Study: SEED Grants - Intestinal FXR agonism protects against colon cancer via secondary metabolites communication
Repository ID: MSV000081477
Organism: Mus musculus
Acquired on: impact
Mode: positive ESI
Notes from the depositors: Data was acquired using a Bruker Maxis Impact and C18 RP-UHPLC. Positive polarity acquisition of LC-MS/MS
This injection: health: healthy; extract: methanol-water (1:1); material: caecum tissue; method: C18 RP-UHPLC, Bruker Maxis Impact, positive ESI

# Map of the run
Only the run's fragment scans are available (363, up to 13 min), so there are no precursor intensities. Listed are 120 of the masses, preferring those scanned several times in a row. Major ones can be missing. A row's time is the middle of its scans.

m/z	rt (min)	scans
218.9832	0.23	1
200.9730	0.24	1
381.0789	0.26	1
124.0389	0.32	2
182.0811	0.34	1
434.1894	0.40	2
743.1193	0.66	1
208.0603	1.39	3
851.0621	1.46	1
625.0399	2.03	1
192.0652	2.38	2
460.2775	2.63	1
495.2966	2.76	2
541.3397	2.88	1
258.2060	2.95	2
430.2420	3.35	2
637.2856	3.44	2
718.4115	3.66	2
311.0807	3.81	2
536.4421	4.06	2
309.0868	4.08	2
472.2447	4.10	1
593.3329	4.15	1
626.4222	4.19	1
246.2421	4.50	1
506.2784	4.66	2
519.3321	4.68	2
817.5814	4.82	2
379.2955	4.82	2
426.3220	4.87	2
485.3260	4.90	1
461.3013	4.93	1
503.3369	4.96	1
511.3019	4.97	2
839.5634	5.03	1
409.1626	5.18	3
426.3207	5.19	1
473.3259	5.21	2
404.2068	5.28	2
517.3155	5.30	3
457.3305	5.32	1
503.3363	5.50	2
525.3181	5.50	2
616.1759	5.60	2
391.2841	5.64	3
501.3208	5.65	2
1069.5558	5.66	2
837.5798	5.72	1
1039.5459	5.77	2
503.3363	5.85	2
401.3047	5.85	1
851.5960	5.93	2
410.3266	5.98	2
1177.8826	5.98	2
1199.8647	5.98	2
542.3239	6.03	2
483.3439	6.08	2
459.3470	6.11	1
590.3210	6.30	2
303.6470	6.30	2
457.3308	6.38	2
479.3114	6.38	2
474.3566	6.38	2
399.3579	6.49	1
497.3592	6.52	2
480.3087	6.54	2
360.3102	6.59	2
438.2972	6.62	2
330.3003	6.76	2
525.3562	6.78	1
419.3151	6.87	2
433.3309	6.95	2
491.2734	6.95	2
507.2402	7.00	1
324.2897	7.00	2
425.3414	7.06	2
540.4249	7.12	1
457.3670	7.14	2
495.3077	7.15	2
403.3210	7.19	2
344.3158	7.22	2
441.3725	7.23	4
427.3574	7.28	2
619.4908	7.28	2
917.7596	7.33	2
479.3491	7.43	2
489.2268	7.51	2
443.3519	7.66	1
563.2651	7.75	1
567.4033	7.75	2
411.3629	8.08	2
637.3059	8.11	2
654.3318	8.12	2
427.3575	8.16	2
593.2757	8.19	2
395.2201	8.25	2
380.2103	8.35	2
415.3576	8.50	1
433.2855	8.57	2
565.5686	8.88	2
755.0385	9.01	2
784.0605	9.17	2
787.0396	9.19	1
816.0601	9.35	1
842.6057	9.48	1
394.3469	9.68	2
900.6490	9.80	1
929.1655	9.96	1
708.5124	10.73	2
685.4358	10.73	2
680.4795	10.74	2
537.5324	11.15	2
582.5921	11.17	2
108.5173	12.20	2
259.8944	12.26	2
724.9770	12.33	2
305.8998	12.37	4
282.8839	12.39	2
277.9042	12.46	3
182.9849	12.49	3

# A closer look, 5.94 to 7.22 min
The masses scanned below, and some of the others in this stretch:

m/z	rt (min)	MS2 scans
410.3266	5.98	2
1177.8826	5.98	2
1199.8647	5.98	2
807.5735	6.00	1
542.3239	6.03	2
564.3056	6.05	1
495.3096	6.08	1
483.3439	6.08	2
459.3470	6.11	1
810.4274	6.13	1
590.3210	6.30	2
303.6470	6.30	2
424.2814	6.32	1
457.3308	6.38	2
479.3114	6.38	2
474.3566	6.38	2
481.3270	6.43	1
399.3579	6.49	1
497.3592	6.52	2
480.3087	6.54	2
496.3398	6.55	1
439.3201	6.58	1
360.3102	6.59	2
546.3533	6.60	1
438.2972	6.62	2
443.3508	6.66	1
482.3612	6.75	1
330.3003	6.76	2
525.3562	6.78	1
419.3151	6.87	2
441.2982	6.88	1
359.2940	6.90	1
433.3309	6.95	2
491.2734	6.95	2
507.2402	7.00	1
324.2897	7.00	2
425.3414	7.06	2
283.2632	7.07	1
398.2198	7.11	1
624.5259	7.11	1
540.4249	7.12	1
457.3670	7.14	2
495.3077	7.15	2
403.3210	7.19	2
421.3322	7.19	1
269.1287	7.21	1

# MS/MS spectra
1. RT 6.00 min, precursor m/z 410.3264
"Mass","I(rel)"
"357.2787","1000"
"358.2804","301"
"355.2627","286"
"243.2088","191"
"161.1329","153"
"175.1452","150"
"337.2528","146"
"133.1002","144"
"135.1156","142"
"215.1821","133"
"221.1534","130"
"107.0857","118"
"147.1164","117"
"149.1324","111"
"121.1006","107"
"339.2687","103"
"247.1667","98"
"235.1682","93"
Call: Likely ChenoDeoxyCholic acid, CC(CCC(=O)O)C1CCC2C3C(O)CC4CC(O)CCC4(C)C3CCC12C or a close isomer (C24H40O4, [M+NH4]+). Confidence 0.79. Class: Steroids and steroid derivatives.
Fragment ions: 107.0857: C8H11+; 121.1006: C9H13+; 133.1002: C10H13+; 135.1156: C10H15+; 147.1164: C11H15+; 149.1324: C11H17+; 161.1329: C12H17+; 221.1534: C14H21O2+; 235.1682: C15H23O2+; 339.2687: C24H35O+; 357.2787: C24H37O2+ loss of 2 H2O + NH3

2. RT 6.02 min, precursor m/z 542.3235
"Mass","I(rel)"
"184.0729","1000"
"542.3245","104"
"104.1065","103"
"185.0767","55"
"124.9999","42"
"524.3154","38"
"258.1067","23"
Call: Level 3: LPC 20:5 | C28H48NO7P | [M+H]+.
Fragment ions: 104.1065: C5H14NO+; 124.9999: C2H6O4P+; 184.0729: C5H15NO4P+; 542.3245: precursor

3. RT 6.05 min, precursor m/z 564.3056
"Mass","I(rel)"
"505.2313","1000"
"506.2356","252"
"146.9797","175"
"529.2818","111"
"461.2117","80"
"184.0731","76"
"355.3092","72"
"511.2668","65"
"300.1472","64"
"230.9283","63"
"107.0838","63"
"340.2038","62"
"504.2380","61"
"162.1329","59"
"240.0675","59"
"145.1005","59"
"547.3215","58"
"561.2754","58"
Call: Comes out with scan 2, and the two masses fit one molecule, C28H48NO7P, as [M+H]+ there and [M+Na]+ here. Tentatively the lipid LPC 20:5 (C28H48NO7P, [M+Na]+). Confidence 0.53.
Fragment ions: 145.1005: C11H13+; 340.2038: C18H31NO3P+; 505.2313: C25H39NaO7P+ loss of C3H9N

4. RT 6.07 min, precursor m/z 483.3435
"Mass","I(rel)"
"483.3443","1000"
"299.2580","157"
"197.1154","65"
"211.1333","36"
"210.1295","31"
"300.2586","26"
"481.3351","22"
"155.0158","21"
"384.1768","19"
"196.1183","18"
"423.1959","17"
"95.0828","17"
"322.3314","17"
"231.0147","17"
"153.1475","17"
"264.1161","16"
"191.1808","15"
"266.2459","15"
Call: Ion formula probably C29H48NaO4+. A better scan would help confirm this. Confidence 0.79.
Fragment ions: 197.1154: C9H18NaO3+; 211.1333: C12H19O3+; 299.2580: C18H35O3+; 483.3443: precursor
Chance of each structure for C29H48O4 [M+Na]+: Lexacalcitol, C=C1C(=CC=C2CCCC3(C)C2CCC3C(C)OCCCC(O)(CC)CC)CC(O)CC1O, p=0.16; something else, p=0.84

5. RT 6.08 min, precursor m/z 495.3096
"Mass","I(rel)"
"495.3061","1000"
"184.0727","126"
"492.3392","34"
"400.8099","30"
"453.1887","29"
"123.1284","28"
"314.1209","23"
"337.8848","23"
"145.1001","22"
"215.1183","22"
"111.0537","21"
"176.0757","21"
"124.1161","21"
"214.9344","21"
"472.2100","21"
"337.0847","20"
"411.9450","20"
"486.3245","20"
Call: No confident match or formula.

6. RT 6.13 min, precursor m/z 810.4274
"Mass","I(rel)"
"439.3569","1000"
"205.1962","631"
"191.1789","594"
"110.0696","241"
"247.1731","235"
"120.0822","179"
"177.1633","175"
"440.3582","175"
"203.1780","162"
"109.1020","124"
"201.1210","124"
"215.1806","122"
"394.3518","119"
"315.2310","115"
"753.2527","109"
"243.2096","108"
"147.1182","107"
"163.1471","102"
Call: Ion formula probably C41H64NO15+. A better scan would help confirm this.

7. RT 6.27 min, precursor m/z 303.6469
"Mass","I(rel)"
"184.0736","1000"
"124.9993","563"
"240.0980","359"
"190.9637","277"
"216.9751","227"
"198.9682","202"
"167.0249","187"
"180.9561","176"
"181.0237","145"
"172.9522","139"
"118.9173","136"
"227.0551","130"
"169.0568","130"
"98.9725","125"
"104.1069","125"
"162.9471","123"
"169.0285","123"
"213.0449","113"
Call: No confident match or formula.

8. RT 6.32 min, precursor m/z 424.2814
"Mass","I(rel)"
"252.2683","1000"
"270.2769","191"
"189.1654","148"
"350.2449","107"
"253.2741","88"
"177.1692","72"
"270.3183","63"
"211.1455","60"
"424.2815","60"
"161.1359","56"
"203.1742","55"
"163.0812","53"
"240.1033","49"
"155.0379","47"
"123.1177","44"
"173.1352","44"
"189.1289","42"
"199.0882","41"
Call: Ion formula probably C20H43NO6P+. Confidence 0.79.
Fragment ions: 211.1455: C9H24O3P+; 252.2683: C17H34N+; 350.2449: C17H37NO4P+ loss of C3H6O2; 424.2815: precursor

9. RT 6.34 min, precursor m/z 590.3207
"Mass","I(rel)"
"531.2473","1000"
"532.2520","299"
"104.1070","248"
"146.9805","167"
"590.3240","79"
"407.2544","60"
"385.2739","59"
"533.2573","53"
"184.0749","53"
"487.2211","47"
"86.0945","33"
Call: Tentatively the lipid LPC 22:6 (C30H50NO7P, [M+Na]+). Confidence 0.63.
Fragment ions: 104.1070: C5H14NO+; 184.0749: C12H10NO+; 385.2739: C25H37O3+; 487.2211: C25H37NaO6P+; 531.2473: C27H41NaO7P+ loss of C3H9N; 590.3240: precursor

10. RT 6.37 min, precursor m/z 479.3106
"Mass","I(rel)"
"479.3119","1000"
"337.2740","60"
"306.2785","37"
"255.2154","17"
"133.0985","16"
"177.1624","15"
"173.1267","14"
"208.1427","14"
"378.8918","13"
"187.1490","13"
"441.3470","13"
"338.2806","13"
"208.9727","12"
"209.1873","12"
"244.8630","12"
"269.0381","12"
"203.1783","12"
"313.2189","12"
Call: Ion formula probably C29H44NaO4+. A better scan would help confirm this.

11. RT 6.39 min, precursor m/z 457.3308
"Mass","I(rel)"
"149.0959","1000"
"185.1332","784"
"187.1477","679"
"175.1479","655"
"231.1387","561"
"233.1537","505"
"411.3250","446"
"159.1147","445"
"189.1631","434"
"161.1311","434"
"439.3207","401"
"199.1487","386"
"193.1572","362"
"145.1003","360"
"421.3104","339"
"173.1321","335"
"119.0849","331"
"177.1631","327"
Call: Likely formula C29H44O4 ([M+H]+, ion C29H45O4+). Confidence 0.84.
Fragment ions: 119.0849: C9H11+; 145.1003: C11H13+; 149.0959: C10H13O+; 173.1321: C13H17+; 175.1479: C13H19+; 177.1631: C13H21+; 187.1477: C14H19+; 189.1631: C14H21+; 199.1487: C15H19+; 233.1537: C15H21O2+; 411.3250: C28H43O2+ loss of CH2O2; 421.3104: C29H41O2+ loss of 2 H2O; 439.3207: C29H43O3+ loss of H2O
Chance of each structure for C29H44O4 [M+H]+: 30-Norhederagenin, C=C1CCC2(C(=O)O)CCC3(C)C(=CCC4C5(C)CCC(O)C(C)(CO)C5CCC43C)C2C1, p=0.11; CC(C)=CCCC1=C2C(CC3(C)C2CC(O)C2C4(C)CCC(O)C(C)C4CCC23C)OC1=O, p=0.04; something else, p=0.85

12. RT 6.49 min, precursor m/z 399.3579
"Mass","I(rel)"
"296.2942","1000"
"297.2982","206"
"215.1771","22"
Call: Likely pendecamaine, CCCCCCCCCCCCCCCC(=O)NCCC[N+](C)(C)CC(=O)[O-] or a close isomer (C23H46N2O3, [M+H]+). Confidence 0.79. Class: Carboxylic acids and derivatives.
Fragment ions: 296.2942: C19H38NO+

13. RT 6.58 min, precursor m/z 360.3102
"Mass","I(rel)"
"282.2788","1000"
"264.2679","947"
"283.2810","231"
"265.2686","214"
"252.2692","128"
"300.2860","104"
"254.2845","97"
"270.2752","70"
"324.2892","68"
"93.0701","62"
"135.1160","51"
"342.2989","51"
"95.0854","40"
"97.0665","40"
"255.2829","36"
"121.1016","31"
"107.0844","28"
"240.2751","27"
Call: Tentatively the lipid Cer 20:0;O3 (C20H41NO4, [M+H]+). Confidence 0.68.
Fragment ions: 93.0701: C7H9+; 95.0854: C7H11+; 135.1160: C10H15+; 254.2845: C17H36N+; 264.2679: C18H34N+; 282.2788: C18H36NO+ loss of C2H6O3; 324.2892: C20H38NO2+ loss of 2 H2O; 342.2989: C20H40NO3+ loss of H2O

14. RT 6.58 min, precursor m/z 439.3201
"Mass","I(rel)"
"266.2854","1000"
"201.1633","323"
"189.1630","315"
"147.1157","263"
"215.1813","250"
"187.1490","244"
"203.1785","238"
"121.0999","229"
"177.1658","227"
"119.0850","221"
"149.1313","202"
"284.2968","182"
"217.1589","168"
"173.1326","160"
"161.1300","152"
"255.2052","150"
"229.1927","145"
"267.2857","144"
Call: Ion formula probably C29H43O3+.

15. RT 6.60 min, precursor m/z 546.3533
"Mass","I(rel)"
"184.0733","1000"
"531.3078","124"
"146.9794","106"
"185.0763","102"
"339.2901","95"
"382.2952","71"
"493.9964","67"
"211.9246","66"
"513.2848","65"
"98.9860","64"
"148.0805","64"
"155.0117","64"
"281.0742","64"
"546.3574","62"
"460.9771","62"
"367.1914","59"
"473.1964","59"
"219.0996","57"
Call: Tentatively the lipid LPC 20:3 (C28H52NO7P, [M+H]+). A better scan would help confirm this. Confidence 0.59.
Fragment ions: 184.0733: C5H15NO4P+; 382.2952: C22H40NO4+; 546.3574: precursor

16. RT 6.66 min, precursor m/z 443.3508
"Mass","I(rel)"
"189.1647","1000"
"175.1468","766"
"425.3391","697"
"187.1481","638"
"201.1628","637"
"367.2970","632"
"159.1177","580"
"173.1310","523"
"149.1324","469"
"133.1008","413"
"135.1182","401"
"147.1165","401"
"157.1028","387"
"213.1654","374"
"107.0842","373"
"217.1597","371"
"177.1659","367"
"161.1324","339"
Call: The ion is C29H47O3+. A better scan would help confirm this.

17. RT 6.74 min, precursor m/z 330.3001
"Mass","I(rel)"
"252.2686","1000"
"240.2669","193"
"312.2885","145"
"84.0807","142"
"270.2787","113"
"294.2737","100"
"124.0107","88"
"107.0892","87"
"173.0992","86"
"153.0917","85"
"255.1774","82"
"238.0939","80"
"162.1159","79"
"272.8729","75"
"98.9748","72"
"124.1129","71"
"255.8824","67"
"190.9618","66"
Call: The ion is C19H40NO3+. Confidence 0.99.
Fragment ions: 84.0807: C5H10N+; 153.0917: C9H13O2+; 252.2686: C17H34N+ loss of C2H6O3; 270.2787: C17H36NO+ loss of C2H4O2; 312.2885: C19H38NO2+ loss of H2O

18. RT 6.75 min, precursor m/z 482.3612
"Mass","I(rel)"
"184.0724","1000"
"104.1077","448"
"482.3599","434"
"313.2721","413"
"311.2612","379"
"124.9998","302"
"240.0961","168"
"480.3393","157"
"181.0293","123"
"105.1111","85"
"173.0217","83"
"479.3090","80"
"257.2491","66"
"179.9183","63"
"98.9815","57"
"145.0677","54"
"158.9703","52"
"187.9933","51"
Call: Likely the lipid LPC O-16:0 (C24H52NO6P, [M+H]+). A better scan would help confirm this. Confidence 0.83.
Fragment ions: 104.1077: C5H14NO+; 124.9998: C2H6O4P+; 184.0724: C5H15NO4P+; 313.2721: C19H37O3+; 482.3599: precursor

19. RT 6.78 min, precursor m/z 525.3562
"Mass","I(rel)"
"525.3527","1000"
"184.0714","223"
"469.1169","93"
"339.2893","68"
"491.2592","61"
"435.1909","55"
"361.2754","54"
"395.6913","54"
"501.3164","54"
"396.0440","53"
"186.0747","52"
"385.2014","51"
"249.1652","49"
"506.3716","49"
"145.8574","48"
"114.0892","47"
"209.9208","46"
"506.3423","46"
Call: Not annotated.

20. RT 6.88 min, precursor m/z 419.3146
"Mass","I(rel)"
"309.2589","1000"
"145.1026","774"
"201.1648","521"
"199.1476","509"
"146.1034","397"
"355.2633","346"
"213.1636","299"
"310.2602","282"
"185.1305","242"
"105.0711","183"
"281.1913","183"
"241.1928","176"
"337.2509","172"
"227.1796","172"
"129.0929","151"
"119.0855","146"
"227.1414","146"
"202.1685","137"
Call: Likely formula C26H42O4 ([M+H]+, ion C26H43O4+).

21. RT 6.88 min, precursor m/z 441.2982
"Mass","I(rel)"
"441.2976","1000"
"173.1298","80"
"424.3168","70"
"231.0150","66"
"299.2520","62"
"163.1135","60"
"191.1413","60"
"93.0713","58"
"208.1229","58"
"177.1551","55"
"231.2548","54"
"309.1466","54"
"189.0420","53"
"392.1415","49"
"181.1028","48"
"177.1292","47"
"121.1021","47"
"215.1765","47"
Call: Elutes with scan 20, and the two masses fit one molecule, C26H42O4, as [M+H]+ there and [M+Na]+ here. That would make the ion C26H42NaO4+.

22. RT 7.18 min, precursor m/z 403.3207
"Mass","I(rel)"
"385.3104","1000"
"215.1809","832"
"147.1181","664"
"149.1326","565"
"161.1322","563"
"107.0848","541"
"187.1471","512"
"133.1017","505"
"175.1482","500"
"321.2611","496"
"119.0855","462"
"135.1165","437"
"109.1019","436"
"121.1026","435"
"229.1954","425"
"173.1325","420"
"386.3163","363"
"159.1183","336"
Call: The ion is C26H43O3+. Confidence 1.00. Class: Steroids and steroid derivatives.
Fragment ions: 107.0848: C8H11+; 109.1019: C8H13+; 119.0855: C9H11+; 133.1017: C10H13+; 135.1165: C10H15+; 149.1326: C11H17+; 161.1322: C12H17+; 173.1325: C13H17+; 175.1482: C13H19+; 187.1471: C14H19+; 229.1954: C17H25+; 385.3104: C26H41O2+ loss of H2O

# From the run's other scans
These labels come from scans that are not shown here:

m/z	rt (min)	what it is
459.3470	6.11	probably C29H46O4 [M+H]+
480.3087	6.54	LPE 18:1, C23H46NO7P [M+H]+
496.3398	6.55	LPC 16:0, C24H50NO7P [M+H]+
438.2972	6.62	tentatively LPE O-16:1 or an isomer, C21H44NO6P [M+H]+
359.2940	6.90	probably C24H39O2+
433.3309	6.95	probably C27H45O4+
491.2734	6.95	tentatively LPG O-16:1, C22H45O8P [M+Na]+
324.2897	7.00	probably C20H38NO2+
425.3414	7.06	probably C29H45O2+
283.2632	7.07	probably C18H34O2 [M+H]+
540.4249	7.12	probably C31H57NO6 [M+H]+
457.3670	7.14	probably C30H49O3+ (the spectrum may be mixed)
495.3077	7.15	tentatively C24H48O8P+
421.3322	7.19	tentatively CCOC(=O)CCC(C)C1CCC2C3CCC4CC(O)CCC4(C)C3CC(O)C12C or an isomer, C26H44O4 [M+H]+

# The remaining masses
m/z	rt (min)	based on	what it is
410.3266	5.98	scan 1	likely ChenoDeoxyCholic acid or an isomer, C24H40O4 [M+NH4]+
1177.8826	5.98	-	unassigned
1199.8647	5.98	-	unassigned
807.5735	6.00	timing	probably [2M+Na]+ of the molecule that gives 410.3266 (likely ChenoDeoxyCholic acid or an isomer)
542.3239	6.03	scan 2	LPC 20:5, C28H48NO7P [M+H]+
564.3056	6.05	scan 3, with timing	probably [M+Na]+ of the molecule that gives 542.3239 (LPC 20:5)
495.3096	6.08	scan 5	unassigned
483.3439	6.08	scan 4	tentatively C29H48NaO4+
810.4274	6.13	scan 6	tentatively C41H64NO15+
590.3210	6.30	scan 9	tentatively LPC 22:6, C30H50NO7P [M+Na]+
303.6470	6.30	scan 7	unassigned
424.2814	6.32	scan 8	tentatively C20H43NO6P+
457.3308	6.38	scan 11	probably C29H44O4 [M+H]+
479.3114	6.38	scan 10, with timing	probably [M+Na]+ of the molecule that gives 457.3308 (C29H44O4)
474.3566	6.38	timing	probably [M+NH4]+ of the molecule that gives 457.3308 (C29H44O4)
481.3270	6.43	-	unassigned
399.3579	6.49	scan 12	likely pendecamaine or an isomer, C23H46N2O3 [M+H]+, usually a lab contaminant
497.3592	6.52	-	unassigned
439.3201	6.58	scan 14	tentatively C29H43O3+
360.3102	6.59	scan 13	tentatively Cer 20:0;O3, C20H41NO4 [M+H]+
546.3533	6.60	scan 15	tentatively LPC 20:3, C28H52NO7P [M+H]+
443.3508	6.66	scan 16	probably C29H47O3+
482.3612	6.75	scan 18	likely LPC O-16:0, C24H52NO6P [M+H]+
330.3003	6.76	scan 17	C19H40NO3+
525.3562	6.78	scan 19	unassigned
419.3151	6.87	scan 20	probably C26H42O4 [M+H]+
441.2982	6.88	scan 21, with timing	probably [M+Na]+ of the molecule that gives 419.3151 (C26H42O4)
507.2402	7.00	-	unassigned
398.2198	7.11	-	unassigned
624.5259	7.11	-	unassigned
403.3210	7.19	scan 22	C26H43O3+
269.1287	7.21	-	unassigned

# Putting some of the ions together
- At 5.98 min, 2 masses probably come from one molecule, likely ChenoDeoxyCholic acid or an isomer (C24H40O4): 410.3266 [M+NH4]+ and 807.5735 [2M+Na]+.
- At 6.03 min, 2 masses probably come from one molecule, LPC 20:5 (C28H48NO7P): 542.3239 [M+H]+ and 564.3056 [M+Na]+.
- At 6.38 min, 3 masses probably come from one molecule, C29H44O4: 457.3308 [M+H]+, 479.3114 [M+Na]+ and 474.3566 [M+NH4]+.
- At 6.87 min, 2 masses probably come from one molecule, C26H42O4: 419.3151 [M+H]+ and 441.2982 [M+Na]+.